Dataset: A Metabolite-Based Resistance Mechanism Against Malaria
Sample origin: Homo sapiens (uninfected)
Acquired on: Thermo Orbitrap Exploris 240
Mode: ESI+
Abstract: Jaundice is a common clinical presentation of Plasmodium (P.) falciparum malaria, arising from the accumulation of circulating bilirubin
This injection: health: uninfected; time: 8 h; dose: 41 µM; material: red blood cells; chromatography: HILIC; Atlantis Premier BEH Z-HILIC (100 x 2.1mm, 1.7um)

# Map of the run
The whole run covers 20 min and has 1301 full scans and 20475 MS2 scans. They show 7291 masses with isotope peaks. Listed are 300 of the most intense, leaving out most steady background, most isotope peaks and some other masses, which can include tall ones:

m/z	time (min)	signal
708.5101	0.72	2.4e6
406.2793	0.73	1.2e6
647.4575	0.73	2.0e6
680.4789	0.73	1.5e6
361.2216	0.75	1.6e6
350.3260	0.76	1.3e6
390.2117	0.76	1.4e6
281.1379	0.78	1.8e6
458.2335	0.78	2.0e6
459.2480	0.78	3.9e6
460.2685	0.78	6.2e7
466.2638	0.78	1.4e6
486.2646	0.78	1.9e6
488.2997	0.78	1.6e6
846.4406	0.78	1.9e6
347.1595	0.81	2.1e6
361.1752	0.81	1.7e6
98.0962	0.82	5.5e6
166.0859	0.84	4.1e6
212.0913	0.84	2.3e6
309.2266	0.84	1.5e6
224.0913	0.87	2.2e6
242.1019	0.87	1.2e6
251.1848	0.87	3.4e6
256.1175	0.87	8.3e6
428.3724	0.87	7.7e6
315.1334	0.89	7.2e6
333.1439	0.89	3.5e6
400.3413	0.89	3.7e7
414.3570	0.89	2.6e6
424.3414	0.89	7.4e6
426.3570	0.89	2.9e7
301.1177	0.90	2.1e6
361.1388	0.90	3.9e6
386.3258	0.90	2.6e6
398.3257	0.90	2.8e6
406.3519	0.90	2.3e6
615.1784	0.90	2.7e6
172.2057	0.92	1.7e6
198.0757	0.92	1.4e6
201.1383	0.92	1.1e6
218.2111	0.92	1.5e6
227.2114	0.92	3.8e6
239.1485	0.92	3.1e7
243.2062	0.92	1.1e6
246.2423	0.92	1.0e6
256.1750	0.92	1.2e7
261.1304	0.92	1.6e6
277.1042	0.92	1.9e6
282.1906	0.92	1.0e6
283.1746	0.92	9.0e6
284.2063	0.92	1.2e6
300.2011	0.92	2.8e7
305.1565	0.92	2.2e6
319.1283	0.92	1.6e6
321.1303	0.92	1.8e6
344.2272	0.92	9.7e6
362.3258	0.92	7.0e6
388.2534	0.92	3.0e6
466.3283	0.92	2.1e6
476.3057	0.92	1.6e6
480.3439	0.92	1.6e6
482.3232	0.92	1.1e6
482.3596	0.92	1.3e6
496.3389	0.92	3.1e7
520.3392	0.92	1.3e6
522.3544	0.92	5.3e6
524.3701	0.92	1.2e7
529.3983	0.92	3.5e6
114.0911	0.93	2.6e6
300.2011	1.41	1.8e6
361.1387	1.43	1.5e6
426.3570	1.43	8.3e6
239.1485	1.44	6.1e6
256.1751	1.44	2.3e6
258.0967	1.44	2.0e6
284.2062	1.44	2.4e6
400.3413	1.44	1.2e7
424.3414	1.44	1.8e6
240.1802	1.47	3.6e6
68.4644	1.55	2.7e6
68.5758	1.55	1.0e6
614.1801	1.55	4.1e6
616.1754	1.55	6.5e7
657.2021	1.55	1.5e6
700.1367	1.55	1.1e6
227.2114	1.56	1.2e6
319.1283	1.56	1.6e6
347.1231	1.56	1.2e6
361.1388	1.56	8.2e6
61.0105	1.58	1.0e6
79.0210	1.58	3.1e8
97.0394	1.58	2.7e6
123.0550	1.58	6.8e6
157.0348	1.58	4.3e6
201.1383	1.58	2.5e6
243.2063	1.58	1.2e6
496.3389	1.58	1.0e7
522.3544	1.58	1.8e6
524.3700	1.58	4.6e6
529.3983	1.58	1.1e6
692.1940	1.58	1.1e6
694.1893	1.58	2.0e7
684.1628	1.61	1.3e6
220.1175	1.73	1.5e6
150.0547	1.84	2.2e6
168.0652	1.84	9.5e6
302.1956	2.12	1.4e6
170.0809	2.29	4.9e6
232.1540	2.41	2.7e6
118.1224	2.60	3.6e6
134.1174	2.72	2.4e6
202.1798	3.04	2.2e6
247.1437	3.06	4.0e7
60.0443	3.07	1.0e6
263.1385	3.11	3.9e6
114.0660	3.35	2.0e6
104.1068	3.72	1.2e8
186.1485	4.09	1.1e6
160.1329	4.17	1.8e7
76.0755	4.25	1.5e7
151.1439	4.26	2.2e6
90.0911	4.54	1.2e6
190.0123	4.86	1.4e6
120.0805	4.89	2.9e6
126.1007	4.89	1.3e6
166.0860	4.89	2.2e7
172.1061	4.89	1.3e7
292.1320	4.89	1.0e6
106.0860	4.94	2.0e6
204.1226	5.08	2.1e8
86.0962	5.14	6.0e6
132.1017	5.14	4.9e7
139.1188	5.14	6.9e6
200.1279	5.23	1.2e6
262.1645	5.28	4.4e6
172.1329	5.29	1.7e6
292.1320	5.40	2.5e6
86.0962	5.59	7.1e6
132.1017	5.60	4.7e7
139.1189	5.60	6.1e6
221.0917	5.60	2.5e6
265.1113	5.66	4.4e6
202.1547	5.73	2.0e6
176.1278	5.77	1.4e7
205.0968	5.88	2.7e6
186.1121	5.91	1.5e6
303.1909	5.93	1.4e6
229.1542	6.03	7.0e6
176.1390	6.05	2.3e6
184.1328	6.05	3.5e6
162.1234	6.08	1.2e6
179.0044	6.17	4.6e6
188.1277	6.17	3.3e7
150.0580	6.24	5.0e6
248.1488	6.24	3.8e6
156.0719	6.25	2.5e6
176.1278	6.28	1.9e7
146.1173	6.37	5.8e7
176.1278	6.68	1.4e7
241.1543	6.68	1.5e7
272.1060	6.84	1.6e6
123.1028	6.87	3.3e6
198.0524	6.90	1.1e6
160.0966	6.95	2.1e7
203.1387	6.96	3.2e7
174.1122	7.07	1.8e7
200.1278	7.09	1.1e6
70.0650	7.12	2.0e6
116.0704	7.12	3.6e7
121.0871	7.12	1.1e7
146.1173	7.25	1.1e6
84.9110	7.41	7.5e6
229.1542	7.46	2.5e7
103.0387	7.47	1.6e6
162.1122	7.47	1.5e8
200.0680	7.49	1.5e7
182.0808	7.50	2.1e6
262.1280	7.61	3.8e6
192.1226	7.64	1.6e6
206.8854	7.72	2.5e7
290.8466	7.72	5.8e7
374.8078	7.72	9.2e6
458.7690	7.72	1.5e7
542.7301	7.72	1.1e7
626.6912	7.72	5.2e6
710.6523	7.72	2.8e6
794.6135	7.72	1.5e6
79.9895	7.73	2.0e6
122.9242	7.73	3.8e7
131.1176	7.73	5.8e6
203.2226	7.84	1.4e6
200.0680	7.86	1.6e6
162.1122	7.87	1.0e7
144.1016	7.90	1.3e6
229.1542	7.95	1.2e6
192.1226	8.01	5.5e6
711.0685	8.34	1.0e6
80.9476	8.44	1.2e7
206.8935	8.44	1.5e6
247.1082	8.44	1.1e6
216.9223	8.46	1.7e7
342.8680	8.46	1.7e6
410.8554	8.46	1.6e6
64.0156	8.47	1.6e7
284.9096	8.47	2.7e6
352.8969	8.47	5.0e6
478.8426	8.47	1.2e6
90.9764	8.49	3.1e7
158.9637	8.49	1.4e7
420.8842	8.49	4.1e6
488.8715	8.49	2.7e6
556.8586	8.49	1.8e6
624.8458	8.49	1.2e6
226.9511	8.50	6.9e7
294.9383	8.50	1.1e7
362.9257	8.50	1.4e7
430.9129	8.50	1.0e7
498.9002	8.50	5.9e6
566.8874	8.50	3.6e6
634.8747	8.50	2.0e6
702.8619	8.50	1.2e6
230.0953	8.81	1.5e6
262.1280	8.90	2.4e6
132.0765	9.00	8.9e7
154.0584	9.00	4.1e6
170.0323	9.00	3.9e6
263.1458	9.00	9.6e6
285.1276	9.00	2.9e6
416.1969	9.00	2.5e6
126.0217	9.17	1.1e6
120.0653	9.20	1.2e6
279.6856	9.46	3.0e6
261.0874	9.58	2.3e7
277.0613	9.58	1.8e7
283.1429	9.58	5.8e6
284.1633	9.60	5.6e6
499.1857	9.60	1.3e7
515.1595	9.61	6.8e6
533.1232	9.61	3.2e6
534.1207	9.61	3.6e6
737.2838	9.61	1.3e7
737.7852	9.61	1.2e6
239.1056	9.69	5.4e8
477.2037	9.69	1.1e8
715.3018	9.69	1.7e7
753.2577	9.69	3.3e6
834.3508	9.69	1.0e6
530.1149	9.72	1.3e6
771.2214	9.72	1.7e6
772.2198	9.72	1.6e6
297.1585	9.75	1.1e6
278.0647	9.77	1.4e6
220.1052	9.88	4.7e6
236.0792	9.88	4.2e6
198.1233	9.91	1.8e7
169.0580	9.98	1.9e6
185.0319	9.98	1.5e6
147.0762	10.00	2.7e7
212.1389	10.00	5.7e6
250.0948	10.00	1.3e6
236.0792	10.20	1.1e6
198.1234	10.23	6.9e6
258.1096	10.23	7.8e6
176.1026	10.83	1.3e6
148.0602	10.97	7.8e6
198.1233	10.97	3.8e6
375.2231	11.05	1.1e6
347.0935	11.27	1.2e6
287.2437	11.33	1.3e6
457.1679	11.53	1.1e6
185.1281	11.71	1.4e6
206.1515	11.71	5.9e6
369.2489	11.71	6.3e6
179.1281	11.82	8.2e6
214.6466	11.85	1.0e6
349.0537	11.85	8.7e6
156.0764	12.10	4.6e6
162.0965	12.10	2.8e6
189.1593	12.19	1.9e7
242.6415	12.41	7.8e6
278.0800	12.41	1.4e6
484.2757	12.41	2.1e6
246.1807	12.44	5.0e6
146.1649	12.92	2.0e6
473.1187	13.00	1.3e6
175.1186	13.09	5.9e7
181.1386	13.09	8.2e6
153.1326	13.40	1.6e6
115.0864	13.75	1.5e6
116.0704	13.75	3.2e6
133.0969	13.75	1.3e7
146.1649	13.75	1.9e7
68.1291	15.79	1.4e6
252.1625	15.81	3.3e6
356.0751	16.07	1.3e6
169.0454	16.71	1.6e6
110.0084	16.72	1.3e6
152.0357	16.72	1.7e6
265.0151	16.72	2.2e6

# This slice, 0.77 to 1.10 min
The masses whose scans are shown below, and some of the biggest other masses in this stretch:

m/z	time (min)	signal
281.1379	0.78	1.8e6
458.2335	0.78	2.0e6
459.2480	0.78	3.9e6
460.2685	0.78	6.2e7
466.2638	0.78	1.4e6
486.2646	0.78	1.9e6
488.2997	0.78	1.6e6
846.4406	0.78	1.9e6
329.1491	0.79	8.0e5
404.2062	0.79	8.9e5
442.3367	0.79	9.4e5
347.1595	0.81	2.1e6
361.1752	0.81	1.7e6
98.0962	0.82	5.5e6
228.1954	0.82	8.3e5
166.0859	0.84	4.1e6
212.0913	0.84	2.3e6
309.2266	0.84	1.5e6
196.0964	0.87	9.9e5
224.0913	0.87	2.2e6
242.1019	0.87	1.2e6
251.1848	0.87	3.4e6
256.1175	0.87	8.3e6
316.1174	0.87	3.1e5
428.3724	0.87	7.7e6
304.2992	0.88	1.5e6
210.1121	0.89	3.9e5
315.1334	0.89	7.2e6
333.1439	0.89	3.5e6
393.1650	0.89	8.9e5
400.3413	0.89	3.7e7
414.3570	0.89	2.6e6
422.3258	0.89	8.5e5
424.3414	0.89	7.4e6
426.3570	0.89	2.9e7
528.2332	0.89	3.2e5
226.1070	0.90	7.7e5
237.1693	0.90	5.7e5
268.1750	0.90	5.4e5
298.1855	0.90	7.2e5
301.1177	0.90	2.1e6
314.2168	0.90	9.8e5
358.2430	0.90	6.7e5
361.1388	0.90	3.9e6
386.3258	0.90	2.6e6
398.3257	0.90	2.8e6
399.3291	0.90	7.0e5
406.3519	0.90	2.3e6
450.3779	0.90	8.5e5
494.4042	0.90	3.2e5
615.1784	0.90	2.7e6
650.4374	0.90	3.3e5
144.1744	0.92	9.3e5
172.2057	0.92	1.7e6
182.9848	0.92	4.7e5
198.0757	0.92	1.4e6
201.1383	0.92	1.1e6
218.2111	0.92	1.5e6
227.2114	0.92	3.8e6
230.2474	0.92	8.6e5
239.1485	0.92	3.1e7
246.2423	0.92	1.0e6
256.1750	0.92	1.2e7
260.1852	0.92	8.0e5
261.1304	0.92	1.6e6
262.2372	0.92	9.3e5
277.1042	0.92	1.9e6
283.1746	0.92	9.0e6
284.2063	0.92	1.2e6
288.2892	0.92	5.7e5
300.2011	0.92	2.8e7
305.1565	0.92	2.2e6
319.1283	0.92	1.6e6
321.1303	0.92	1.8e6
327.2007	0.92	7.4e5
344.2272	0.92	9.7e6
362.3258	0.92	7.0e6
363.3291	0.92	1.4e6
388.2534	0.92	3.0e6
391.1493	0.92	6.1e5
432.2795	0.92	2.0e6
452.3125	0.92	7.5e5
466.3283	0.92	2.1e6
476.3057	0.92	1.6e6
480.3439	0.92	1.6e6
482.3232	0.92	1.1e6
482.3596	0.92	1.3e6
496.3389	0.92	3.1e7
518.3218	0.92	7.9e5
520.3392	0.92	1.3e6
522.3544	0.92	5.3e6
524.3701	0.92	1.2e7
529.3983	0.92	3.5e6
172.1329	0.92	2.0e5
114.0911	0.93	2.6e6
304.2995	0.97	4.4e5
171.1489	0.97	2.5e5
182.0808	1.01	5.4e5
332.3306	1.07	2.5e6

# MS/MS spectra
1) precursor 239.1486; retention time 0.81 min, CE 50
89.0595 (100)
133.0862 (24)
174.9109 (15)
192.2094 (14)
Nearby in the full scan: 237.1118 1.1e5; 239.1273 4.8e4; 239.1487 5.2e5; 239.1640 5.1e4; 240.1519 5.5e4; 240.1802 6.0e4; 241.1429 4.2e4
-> The ion is C10H23O6+. May be an in-source fragment. Estimated probability 0.98.

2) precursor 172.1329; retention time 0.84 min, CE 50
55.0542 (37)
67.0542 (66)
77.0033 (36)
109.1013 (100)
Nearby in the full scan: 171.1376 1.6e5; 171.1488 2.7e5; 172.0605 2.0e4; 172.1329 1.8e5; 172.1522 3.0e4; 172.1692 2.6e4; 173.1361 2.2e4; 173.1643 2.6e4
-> Fragments: 109.1013 C8H13+, 67.0542 C5H7+, 55.0542 C4H7+. The ion is C9H18NO2+. Estimated probability 1.00.

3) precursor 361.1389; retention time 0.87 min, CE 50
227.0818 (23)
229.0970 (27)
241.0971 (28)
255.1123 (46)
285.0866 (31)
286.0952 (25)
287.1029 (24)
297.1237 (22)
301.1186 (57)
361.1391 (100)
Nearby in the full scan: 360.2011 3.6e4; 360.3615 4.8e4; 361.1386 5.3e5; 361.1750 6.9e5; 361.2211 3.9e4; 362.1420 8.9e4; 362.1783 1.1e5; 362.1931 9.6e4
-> The ion is C18H21N2O6+. Estimated probability 0.94.

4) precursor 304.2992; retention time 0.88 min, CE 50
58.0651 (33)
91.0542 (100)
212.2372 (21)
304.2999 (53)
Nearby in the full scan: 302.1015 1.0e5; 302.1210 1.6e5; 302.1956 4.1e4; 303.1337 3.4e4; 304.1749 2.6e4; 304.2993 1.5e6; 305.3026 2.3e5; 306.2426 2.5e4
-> Assigned product ions: 212.2372 C14H30N+, 91.0542 C7H7+, 58.0651 C3H8N+. Benzododecinium, CCCCCCCCCCCC[N+](C)(C)Cc1ccccc1 or a close isomer (C21H38N, [M]+). Estimated probability 0.97. Likely class: Benzene and substituted derivatives.

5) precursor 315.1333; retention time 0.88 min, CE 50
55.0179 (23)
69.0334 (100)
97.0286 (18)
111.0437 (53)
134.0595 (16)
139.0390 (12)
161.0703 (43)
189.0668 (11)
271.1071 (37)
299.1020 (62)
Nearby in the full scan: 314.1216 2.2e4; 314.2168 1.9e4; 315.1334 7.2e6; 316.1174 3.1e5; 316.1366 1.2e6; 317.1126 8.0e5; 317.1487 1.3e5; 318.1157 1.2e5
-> Best ion formula, uncertain: C17H19N2O4+. Estimated probability 0.73.

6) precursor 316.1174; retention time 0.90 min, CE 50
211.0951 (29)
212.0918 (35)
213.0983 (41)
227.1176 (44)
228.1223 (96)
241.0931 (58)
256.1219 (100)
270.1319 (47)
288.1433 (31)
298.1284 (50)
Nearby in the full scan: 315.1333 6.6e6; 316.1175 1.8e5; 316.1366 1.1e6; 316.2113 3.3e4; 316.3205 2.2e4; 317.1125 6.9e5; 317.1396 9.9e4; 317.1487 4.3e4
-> Best ion formula, uncertain: C17H18NO5+. This ion alone may not settle the call. The spectrum may be mixed.

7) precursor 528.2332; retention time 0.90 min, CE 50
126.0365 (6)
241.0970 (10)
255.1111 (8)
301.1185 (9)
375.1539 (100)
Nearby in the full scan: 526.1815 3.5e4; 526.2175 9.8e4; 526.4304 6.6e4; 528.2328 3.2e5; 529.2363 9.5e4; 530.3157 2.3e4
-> Best ion formula, uncertain: C27H34N3O8+. This scan alone may not settle the call. Estimated probability 0.75.

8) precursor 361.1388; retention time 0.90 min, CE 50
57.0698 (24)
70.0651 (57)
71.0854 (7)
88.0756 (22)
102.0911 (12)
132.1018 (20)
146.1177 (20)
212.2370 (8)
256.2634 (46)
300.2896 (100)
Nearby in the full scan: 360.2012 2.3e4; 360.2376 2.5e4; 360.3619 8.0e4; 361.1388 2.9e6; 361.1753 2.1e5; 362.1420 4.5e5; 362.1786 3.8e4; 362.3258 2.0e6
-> Best ion formula, uncertain: C18H21N2O6+. This scan alone may not settle the call.

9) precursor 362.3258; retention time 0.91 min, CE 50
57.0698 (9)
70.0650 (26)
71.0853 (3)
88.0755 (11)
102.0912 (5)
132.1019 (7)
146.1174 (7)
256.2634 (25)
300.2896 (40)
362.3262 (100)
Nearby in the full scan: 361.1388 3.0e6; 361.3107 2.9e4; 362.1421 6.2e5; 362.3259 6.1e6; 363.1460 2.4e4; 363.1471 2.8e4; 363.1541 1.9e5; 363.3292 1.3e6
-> [M+H]+ of C20H43NO4; a weak lead is CCCCCCCCCCCCN(CCOCCO)CCOCCO or something close to it. Estimated probability 0.55. Likely class: Organonitrogen compounds.

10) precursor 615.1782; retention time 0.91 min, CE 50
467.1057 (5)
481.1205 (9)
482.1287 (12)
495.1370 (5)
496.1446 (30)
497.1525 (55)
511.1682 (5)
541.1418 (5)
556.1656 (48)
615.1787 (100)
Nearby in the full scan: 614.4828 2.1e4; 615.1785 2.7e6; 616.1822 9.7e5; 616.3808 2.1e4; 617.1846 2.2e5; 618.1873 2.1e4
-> Ranked ion formulas (unconfirmed): C27H32N2NaO13+ 0.69; C33H31N2O8S+ 0.19. The first would be C27H32N2O13 as [M+Na]+.

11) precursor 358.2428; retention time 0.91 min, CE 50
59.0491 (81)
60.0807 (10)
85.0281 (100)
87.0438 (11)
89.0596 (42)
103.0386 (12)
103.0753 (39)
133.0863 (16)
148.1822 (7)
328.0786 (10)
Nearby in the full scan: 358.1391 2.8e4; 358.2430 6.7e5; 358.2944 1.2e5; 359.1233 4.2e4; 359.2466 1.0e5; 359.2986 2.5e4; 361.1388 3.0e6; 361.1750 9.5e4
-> Tentatively COCCOCCOCCOCCOCCOCCOCCO (C15H32O8, [M+NH4]+). Estimated probability 0.64. Likely class: Organooxygen compounds.
Chance of each structure for C15H32O8 [M+NH4]+: 0.64 COCCOCCOCCOCCOCCOCCOCCO; 0.36 something else

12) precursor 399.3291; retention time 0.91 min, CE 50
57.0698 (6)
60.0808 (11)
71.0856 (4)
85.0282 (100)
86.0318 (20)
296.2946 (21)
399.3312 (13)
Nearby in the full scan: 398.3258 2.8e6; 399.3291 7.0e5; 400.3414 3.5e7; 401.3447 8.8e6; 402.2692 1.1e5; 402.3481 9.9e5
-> The ion is C23H44NO4+. What was isolated is the M+1 isotope of that ion. Estimated probability 0.91.

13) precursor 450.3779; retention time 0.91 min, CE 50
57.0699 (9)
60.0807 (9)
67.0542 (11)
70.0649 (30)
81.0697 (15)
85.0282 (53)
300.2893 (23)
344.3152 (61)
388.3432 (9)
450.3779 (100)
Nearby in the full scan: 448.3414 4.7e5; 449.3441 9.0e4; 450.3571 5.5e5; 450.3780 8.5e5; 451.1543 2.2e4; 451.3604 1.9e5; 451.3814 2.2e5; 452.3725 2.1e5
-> Fragment formulas: 344.3152 C20H42NO3+, 85.0282 C4H5O2+. Best ion formula, uncertain: C24H52NO6+. Estimated probability 0.59.
Chance of each structure for C24H52NO6 [M]+: 0.14 CCCCCCCCCCCC[N+](CCOCCO)(CCOCCO)CCOCCO (in silico); 0.86 something else

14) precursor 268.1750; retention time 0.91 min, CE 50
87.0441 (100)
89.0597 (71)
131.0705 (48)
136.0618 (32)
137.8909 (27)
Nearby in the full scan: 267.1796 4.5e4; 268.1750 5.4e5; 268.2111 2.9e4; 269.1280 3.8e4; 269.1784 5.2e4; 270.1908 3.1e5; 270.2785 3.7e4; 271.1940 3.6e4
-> Fragments: 89.0597 C4H9O2+, 87.0441 C4H7O2+. Best ion formula, uncertain: C11H26NO6+. Estimated probability 0.89.

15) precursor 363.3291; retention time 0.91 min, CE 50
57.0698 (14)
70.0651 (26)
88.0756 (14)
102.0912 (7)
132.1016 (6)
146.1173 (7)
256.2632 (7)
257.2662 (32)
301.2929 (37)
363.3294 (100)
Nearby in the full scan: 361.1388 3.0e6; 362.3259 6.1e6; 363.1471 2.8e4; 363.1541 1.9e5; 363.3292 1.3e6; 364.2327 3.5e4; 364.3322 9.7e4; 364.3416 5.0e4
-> Likely formula C20H43NO4 ([M+H]+, ion C20H44NO4+). What was isolated is the M+1 isotope of that ion. Estimated probability 0.81.

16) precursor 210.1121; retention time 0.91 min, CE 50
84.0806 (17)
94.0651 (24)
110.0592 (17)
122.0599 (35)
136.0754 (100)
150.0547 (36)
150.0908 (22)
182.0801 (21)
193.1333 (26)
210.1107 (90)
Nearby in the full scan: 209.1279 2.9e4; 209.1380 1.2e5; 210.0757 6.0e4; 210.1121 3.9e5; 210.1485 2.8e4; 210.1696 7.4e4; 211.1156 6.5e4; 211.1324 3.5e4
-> Neutral losses: C2H4 to 182.0801, C2H4O2 to 150.0908. Likely formula C11H15NO3 ([M+H]+, ion C11H16NO3+). Estimated probability 0.72.

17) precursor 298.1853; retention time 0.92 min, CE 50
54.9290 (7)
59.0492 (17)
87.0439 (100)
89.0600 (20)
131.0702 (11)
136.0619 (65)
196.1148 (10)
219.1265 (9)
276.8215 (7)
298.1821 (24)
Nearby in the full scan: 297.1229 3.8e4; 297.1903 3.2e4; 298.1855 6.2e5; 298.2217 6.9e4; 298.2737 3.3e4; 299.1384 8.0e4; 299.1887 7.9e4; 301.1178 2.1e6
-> Fragment formulas: 89.0600 C4H9O2+, 87.0439 C4H7O2+, 59.0492 C3H7O+. Likely formula C12H24O7 ([M+NH4]+, ion C12H28NO7+). Estimated probability 0.86.
Chance of each structure for C12H24O7 [M+NH4]+: 0.07 O=CCOCCOCCOCCOCCOCCO; 0.05 1,4,7,10,13,16-hexaoxacyclooctadecan-2-ol, OC1COCCOCCOCCOCCOCCO1; 0.88 something else

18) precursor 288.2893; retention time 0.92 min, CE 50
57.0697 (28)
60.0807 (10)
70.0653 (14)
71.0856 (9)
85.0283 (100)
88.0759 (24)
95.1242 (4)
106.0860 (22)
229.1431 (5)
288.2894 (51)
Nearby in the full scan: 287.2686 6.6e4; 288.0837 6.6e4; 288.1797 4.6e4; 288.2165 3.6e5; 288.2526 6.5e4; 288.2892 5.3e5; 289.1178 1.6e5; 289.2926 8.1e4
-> The ion is C17H38NO2+. The spectrum may be mixed.

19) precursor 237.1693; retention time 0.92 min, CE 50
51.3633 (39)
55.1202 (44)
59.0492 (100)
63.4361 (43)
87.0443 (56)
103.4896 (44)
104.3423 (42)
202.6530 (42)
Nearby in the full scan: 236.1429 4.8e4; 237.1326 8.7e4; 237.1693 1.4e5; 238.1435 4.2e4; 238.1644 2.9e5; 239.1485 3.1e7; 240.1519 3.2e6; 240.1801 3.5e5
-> Likely formula C11H24O5 ([M+H]+, ion C11H25O5+). Much of the strong signal is not assigned to this ion.

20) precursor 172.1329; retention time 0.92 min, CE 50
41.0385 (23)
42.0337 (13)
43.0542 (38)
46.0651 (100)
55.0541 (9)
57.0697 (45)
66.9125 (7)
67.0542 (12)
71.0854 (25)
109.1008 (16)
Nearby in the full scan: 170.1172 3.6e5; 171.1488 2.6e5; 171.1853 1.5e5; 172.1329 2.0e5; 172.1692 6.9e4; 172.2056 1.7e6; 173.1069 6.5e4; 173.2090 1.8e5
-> Likely formula C9H17NO2 ([M+H]+, ion C9H18NO2+). Estimated probability 0.97.
Chance of each structure for C9H17NO2 [M+H]+: 0.09 gabapentin, NCC1(CC(=O)O)CCCCC1; 0.04 NC(CC1CCCCC1)C(=O)O; 0.03 5-butylpyrrolidine-2-carboxylic acid, CCCCC1CCC(C(=O)O)N1; 0.84 something else

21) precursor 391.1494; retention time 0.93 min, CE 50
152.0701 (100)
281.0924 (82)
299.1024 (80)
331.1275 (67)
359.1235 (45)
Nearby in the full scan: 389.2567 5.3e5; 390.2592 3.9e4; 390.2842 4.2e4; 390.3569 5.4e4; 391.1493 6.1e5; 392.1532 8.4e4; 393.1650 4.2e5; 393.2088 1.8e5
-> Neutral losses: CH4O to 359.1235, C2H4O2 to 331.1275. Fragments: 331.1275 C17H19N2O5+, 299.1024 C16H15N2O4+, 281.0924 C16H13N2O3+, 152.0701 C8H10NO2+. Likely formula C19H22N2O7 ([M+H]+, ion C19H23N2O7+). Estimated probability 0.90.

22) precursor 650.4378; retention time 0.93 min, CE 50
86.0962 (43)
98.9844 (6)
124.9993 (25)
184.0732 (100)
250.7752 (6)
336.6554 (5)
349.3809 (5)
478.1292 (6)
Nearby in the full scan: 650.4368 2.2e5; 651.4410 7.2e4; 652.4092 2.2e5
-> Fragments: 184.0732 C5H15NO4P+, 124.9993 C2H6O4P+, 98.9844 H4O4P+, 86.0962 C5H12N+. A weak lead: PC 25:1;O, C33H65NO9P, [M]+. Estimated probability 0.69.

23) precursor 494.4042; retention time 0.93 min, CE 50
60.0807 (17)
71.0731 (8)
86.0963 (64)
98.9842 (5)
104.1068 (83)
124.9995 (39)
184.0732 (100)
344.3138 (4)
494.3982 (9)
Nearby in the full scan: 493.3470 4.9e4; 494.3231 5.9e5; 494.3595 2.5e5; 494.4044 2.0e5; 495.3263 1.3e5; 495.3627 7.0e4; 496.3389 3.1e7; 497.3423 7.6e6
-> Unassigned. The spectrum may be mixed.

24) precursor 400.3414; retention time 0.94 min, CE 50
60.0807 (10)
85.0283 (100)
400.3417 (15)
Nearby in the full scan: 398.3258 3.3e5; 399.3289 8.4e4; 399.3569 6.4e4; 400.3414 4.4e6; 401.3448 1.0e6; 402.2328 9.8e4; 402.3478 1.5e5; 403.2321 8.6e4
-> The ion is C23H46NO4+. Estimated probability 1.00. Likely class: Fatty Acyls.

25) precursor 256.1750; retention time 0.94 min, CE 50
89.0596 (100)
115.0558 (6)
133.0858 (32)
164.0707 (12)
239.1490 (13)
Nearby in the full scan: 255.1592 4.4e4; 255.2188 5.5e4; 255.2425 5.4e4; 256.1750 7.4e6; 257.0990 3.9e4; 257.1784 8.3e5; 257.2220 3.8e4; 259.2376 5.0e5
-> Elutes with scan 1, and together they fit one molecule, C10H22O6, as [M+H]+ there and [M+NH4]+ here. Neutral losses: NH3 to 239.1490. Peaks explained: 239.1490 C10H23O6+, 133.0858 C6H13O3+, 89.0596 C4H9O2+. Tentatively pentaethylene glycol, OCCOCCOCCOCCOCCO (C10H22O6, [M+NH4]+). Estimated probability 0.59.
Chance of each structure for C10H22O6 [M+NH4]+: 0.59 pentaethylene glycol, OCCOCCOCCOCCOCCO; 0.41 something else

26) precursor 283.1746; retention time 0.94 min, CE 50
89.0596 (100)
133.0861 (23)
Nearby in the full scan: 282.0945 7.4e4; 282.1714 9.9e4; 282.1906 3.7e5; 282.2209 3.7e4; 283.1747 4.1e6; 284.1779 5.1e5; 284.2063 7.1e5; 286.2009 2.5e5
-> [M+H]+ of C12H26O7, probably Hexaethylene glycol, OCCOCCOCCOCCOCCOCCO. Estimated probability 0.82. Likely class: Organooxygen compounds.
Chance of each structure for C12H26O7 [M+H]+: 0.82 Hexaethylene glycol, OCCOCCOCCOCCOCCOCCO; 0.18 something else

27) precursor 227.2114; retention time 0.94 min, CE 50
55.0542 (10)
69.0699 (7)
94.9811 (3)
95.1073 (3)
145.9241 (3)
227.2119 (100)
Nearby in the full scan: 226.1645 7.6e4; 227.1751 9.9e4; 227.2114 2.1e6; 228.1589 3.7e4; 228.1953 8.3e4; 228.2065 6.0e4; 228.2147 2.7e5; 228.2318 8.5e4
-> The ion is C13H27N2O+. Estimated probability 0.94. Likely class: Carboxylic acids and derivatives.

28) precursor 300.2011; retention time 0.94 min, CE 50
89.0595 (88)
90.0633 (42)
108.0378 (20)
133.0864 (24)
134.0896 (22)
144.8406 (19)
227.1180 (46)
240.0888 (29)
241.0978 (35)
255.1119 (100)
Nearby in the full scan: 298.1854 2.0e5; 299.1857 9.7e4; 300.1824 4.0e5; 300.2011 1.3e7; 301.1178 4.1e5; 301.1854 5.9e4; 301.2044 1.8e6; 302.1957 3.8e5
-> Appears at about the same time as scan 26, and together they fit one molecule, C12H26O7, as [M+H]+ there and [M+NH4]+ here. That would make the ion C12H30NO7+.

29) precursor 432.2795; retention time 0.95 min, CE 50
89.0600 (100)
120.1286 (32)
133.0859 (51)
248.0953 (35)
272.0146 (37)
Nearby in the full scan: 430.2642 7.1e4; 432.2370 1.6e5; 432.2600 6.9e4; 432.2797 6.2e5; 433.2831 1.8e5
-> The ion is C18H42NO10+. Estimated probability 0.93.

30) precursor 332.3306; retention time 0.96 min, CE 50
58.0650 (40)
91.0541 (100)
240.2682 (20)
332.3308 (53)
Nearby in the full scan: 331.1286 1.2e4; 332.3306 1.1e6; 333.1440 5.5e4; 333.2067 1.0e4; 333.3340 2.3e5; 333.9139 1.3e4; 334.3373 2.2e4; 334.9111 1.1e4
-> The ion is C23H42N+. Estimated probability 1.00. Likely class: Benzene and substituted derivatives.

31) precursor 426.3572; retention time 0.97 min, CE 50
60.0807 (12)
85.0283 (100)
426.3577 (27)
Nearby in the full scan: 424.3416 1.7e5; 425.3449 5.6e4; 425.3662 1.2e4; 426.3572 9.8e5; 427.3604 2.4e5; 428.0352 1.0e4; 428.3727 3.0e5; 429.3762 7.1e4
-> The ion is C25H48NO4+. Estimated probability 1.00. Likely class: Fatty Acyls.

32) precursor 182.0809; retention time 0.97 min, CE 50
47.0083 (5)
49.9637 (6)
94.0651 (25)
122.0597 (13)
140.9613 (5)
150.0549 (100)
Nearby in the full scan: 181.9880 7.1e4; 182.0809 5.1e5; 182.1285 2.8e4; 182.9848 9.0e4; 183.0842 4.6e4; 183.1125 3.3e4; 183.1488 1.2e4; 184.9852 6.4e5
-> Likely formula C9H11NO3 ([M+H]+, ion C9H12NO3+). Estimated probability 0.98.
Chance of each structure for C9H11NO3 [M+H]+: 0.13 3-hydroxy-5-(methoxymethyl)-2-methylpyridine-4-carbaldehyde, COCc1cnc(C)c(O)c1C=O; 0.07 1-methoxy-6-methyl-1,3-dihydrofuro[3,4-c]pyridin-7-ol, COC1OCc2cnc(C)c(O)c21; 0.80 something else

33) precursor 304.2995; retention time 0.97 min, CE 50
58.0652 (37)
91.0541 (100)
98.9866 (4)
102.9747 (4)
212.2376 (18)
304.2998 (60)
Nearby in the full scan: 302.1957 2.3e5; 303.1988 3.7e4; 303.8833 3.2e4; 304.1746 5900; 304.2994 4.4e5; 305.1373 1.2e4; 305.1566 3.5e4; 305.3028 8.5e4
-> Fragments: 212.2376 C14H30N+, 91.0541 C7H7+, 58.0652 C3H8N+. The ion is C21H38N+. Estimated probability 1.00. Likely class: Benzene and substituted derivatives.

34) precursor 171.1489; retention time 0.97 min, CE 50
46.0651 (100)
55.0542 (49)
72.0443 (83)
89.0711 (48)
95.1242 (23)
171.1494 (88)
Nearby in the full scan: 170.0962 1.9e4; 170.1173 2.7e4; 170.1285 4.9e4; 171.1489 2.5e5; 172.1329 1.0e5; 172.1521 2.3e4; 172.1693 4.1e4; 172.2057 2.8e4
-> Peaks explained: 72.0443 C3H6NO+, 46.0651 C2H8N+. Likely formula C9H18N2O ([M+H]+, ion C9H19N2O+). Estimated probability 0.99. Likely class: Organic carbonic acids and derivatives.
Chance of each structure for C9H18N2O [M+H]+: 0.19 3-Cyclohexyl-1,1-dimethylurea, CN(C)C(=O)NC1CCCCC1; 0.81 something else

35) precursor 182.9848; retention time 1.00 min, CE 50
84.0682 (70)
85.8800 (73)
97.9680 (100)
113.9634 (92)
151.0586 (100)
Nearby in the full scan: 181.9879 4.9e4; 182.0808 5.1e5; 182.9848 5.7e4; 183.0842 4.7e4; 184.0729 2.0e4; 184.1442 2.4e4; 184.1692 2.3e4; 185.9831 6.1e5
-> Reads as inorganic or metal-containing ion. Estimated probability 0.65. The spectrum may be mixed.

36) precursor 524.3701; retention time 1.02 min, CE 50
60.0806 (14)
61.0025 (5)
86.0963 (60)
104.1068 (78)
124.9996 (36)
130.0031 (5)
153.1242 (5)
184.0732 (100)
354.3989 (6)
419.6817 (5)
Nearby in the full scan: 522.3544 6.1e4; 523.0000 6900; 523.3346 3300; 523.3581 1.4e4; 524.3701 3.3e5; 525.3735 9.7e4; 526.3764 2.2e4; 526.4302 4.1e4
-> Fragment formulas: 184.0732 C5H15NO4P+, 104.1068 C5H14NO+. [M+H]+ of LPC 18:0, C26H54NO7P (rule-based lipid annotation).

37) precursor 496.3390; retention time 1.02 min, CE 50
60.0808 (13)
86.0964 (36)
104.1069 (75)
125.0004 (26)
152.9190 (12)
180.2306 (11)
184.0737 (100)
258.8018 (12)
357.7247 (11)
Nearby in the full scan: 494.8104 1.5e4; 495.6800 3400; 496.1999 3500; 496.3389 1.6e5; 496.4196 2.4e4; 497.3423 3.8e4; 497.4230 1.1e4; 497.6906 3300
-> Lipid: LPC 16:0 (C24H50NO7P, [M+H]+).

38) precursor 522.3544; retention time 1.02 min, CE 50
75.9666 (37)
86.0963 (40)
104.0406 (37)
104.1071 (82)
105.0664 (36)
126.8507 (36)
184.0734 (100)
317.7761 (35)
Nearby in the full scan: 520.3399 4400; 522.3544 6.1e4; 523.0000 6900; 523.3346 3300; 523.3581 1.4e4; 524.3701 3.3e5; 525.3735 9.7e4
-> Fragments: 184.0734 C5H15NO4P+, 104.1071 C5H14NO+. Fragments are those of a lysophosphatidylcholine. Mass fits LPC 18:1, C26H52NO7P, as [M+H]+.

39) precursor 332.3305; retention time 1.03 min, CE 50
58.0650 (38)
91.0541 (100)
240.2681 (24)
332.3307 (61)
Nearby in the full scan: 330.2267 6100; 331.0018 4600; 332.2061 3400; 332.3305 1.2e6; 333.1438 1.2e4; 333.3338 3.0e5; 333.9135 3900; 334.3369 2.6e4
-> Assigned product ions: 240.2681 C16H34N+, 91.0541 C7H7+, 58.0650 C3H8N+. The ion is C23H42N+. Estimated probability 1.00. Likely class: Benzene and substituted derivatives.

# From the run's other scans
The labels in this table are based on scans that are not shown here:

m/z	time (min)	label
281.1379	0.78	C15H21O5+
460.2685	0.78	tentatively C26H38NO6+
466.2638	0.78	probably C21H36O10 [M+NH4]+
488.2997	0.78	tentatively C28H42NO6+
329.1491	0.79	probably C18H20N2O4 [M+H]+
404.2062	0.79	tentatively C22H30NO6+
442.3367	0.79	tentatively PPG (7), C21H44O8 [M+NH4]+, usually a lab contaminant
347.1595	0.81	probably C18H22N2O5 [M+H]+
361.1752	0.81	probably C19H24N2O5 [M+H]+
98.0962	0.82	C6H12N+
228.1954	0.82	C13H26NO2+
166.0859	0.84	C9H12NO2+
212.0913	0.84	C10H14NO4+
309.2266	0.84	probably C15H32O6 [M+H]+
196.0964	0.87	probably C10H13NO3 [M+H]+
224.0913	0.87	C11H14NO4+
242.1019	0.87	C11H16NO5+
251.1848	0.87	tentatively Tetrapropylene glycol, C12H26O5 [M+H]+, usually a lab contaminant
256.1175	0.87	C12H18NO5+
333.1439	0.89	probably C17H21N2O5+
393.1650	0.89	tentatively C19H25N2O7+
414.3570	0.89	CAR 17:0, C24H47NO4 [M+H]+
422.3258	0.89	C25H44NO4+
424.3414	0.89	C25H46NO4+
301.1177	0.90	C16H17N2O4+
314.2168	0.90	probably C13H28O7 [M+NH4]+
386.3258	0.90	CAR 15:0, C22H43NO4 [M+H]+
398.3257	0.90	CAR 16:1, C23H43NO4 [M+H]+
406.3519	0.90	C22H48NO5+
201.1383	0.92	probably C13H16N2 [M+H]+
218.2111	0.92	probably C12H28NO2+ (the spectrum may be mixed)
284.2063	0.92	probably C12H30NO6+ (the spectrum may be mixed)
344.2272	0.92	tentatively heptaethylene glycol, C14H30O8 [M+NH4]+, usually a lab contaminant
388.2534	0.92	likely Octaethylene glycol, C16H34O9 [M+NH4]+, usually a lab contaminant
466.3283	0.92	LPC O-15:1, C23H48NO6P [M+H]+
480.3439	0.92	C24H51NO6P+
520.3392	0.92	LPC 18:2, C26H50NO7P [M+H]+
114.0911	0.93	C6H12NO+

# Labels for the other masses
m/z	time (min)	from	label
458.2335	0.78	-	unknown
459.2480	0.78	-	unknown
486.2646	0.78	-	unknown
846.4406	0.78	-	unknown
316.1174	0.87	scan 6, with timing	probably [M+H-NH3]+ of the molecule that gives 333.1439 (C17H20N2O5)
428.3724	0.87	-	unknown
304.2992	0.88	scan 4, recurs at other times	Benzododecinium or an isomer, C21H38N [M]+, usually a lab contaminant (perhaps background, or a peak's tail)
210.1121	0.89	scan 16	probably C11H15NO3 [M+H]+
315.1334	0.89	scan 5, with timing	probably [M+H-H2O]+ of the molecule that gives 333.1439 (C17H20N2O5)
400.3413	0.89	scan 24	C23H46NO4+
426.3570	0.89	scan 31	C25H48NO4+
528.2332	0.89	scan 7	tentatively C27H34N3O8+
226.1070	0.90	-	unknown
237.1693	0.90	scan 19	probably C11H24O5 [M+H]+ (the spectrum may be mixed)
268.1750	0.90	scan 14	tentatively C11H26NO6+
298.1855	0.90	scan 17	probably C12H24O7 [M+NH4]+
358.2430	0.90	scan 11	tentatively COCCOCCOCCOCCOCCOCCOCCO, C15H32O8 [M+NH4]+, usually a lab contaminant
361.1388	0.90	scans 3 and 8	C18H21N2O6+
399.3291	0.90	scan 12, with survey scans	probably an isotope peak of 398.3257
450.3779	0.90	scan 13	tentatively C24H52NO6+
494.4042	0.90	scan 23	unknown
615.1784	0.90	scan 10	unknown
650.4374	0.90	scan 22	tentatively PC 25:1;O, C33H65NO9P [M]+
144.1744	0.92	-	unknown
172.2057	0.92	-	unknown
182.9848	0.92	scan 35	probably an inorganic or metal-containing ion
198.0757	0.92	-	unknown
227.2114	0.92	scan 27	C13H27N2O+
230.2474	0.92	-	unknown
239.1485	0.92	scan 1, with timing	probably [M+H]+ of the molecule that gives 256.1750 (tentatively pentaethylene glycol), usually a lab contaminant
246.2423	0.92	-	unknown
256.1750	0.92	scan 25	tentatively pentaethylene glycol, C10H22O6 [M+NH4]+, usually a lab contaminant
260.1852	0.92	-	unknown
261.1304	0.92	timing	probably [M+Na]+ of the molecule that gives 256.1750 (tentatively pentaethylene glycol), usually a lab contaminant
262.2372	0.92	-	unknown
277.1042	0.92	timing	probably [M+K]+ of the molecule that gives 256.1750 (tentatively pentaethylene glycol), usually a lab contaminant
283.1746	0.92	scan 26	likely Hexaethylene glycol, C12H26O7 [M+H]+, usually a lab contaminant
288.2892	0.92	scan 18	probably C17H38NO2+ (the spectrum may be mixed)
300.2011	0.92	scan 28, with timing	probably [M+NH4]+ of the molecule that gives 283.1746 (likely Hexaethylene glycol), usually a lab contaminant
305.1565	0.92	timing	probably [M+Na]+ of the molecule that gives 283.1746 (likely Hexaethylene glycol), usually a lab contaminant
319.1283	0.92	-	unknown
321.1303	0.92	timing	probably [M+K]+ of the molecule that gives 283.1746 (likely Hexaethylene glycol), usually a lab contaminant
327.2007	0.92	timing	probably [M+H]+ of the molecule that gives 344.2272 (tentatively heptaethylene glycol), usually a lab contaminant
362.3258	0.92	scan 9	tentatively CCCCCCCCCCCCN(CCOCCO)CCOCCO or an isomer, C20H43NO4 [M+H]+, usually a lab contaminant
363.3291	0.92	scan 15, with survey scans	probably an isotope peak of 362.3258
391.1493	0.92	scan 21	probably C19H22N2O7 [M+H]+
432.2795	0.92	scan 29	C18H42NO10+
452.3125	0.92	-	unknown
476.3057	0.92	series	likely an ethoxylated polymer, in a series with steps of C2H4O
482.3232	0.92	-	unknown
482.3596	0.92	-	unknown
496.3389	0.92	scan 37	LPC 16:0, C24H50NO7P [M+H]+
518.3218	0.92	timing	probably [M+Na]+ of the molecule that gives 496.3389 (LPC 16:0)
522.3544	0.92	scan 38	LPC 18:1, C26H52NO7P [M+H]+
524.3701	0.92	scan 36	LPC 18:0, C26H54NO7P [M+H]+
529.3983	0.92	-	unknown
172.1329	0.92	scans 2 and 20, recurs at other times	probably C9H17NO2 [M+H]+ (perhaps background, or a peak's tail)
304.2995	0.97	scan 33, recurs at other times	C21H38N+ (perhaps background, or a peak's tail)
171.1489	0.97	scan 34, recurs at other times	probably C9H18N2O [M+H]+ (perhaps background, or a peak's tail)
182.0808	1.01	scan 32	probably C9H11NO3 [M+H]+
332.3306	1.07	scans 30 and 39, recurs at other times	C23H42N+ (perhaps background, or a peak's tail)

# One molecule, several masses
- At 0.89 min, 3 masses probably come from one molecule, C17H20N2O5: 333.1439 [M+H]+, 315.1334 [M+H-H2O]+ and 316.1174 [M+H-NH3]+.
- At 0.92 min, 2 masses probably come from one molecule, LPC 16:0 (C24H50NO7P): 496.3389 [M+H]+ and 518.3218 [M+Na]+.
- At 0.92 min, 4 masses probably come from one molecule, likely Hexaethylene glycol (C12H26O7), usually a lab contaminant: 283.1746 [M+H]+, 305.1565 [M+Na]+, 300.2011 [M+NH4]+ and 321.1303 [M+K]+.
- At 0.92 min, 4 masses probably come from one molecule, tentatively pentaethylene glycol (C10H22O6), usually a lab contaminant: 256.1750 [M+NH4]+, 239.1485 [M+H]+, 261.1304 [M+Na]+ and 277.1042 [M+K]+.
- At 0.92 min, 2 masses probably come from one molecule, tentatively heptaethylene glycol (C14H30O8), usually a lab contaminant: 344.2272 [M+NH4]+ and 327.2007 [M+H]+.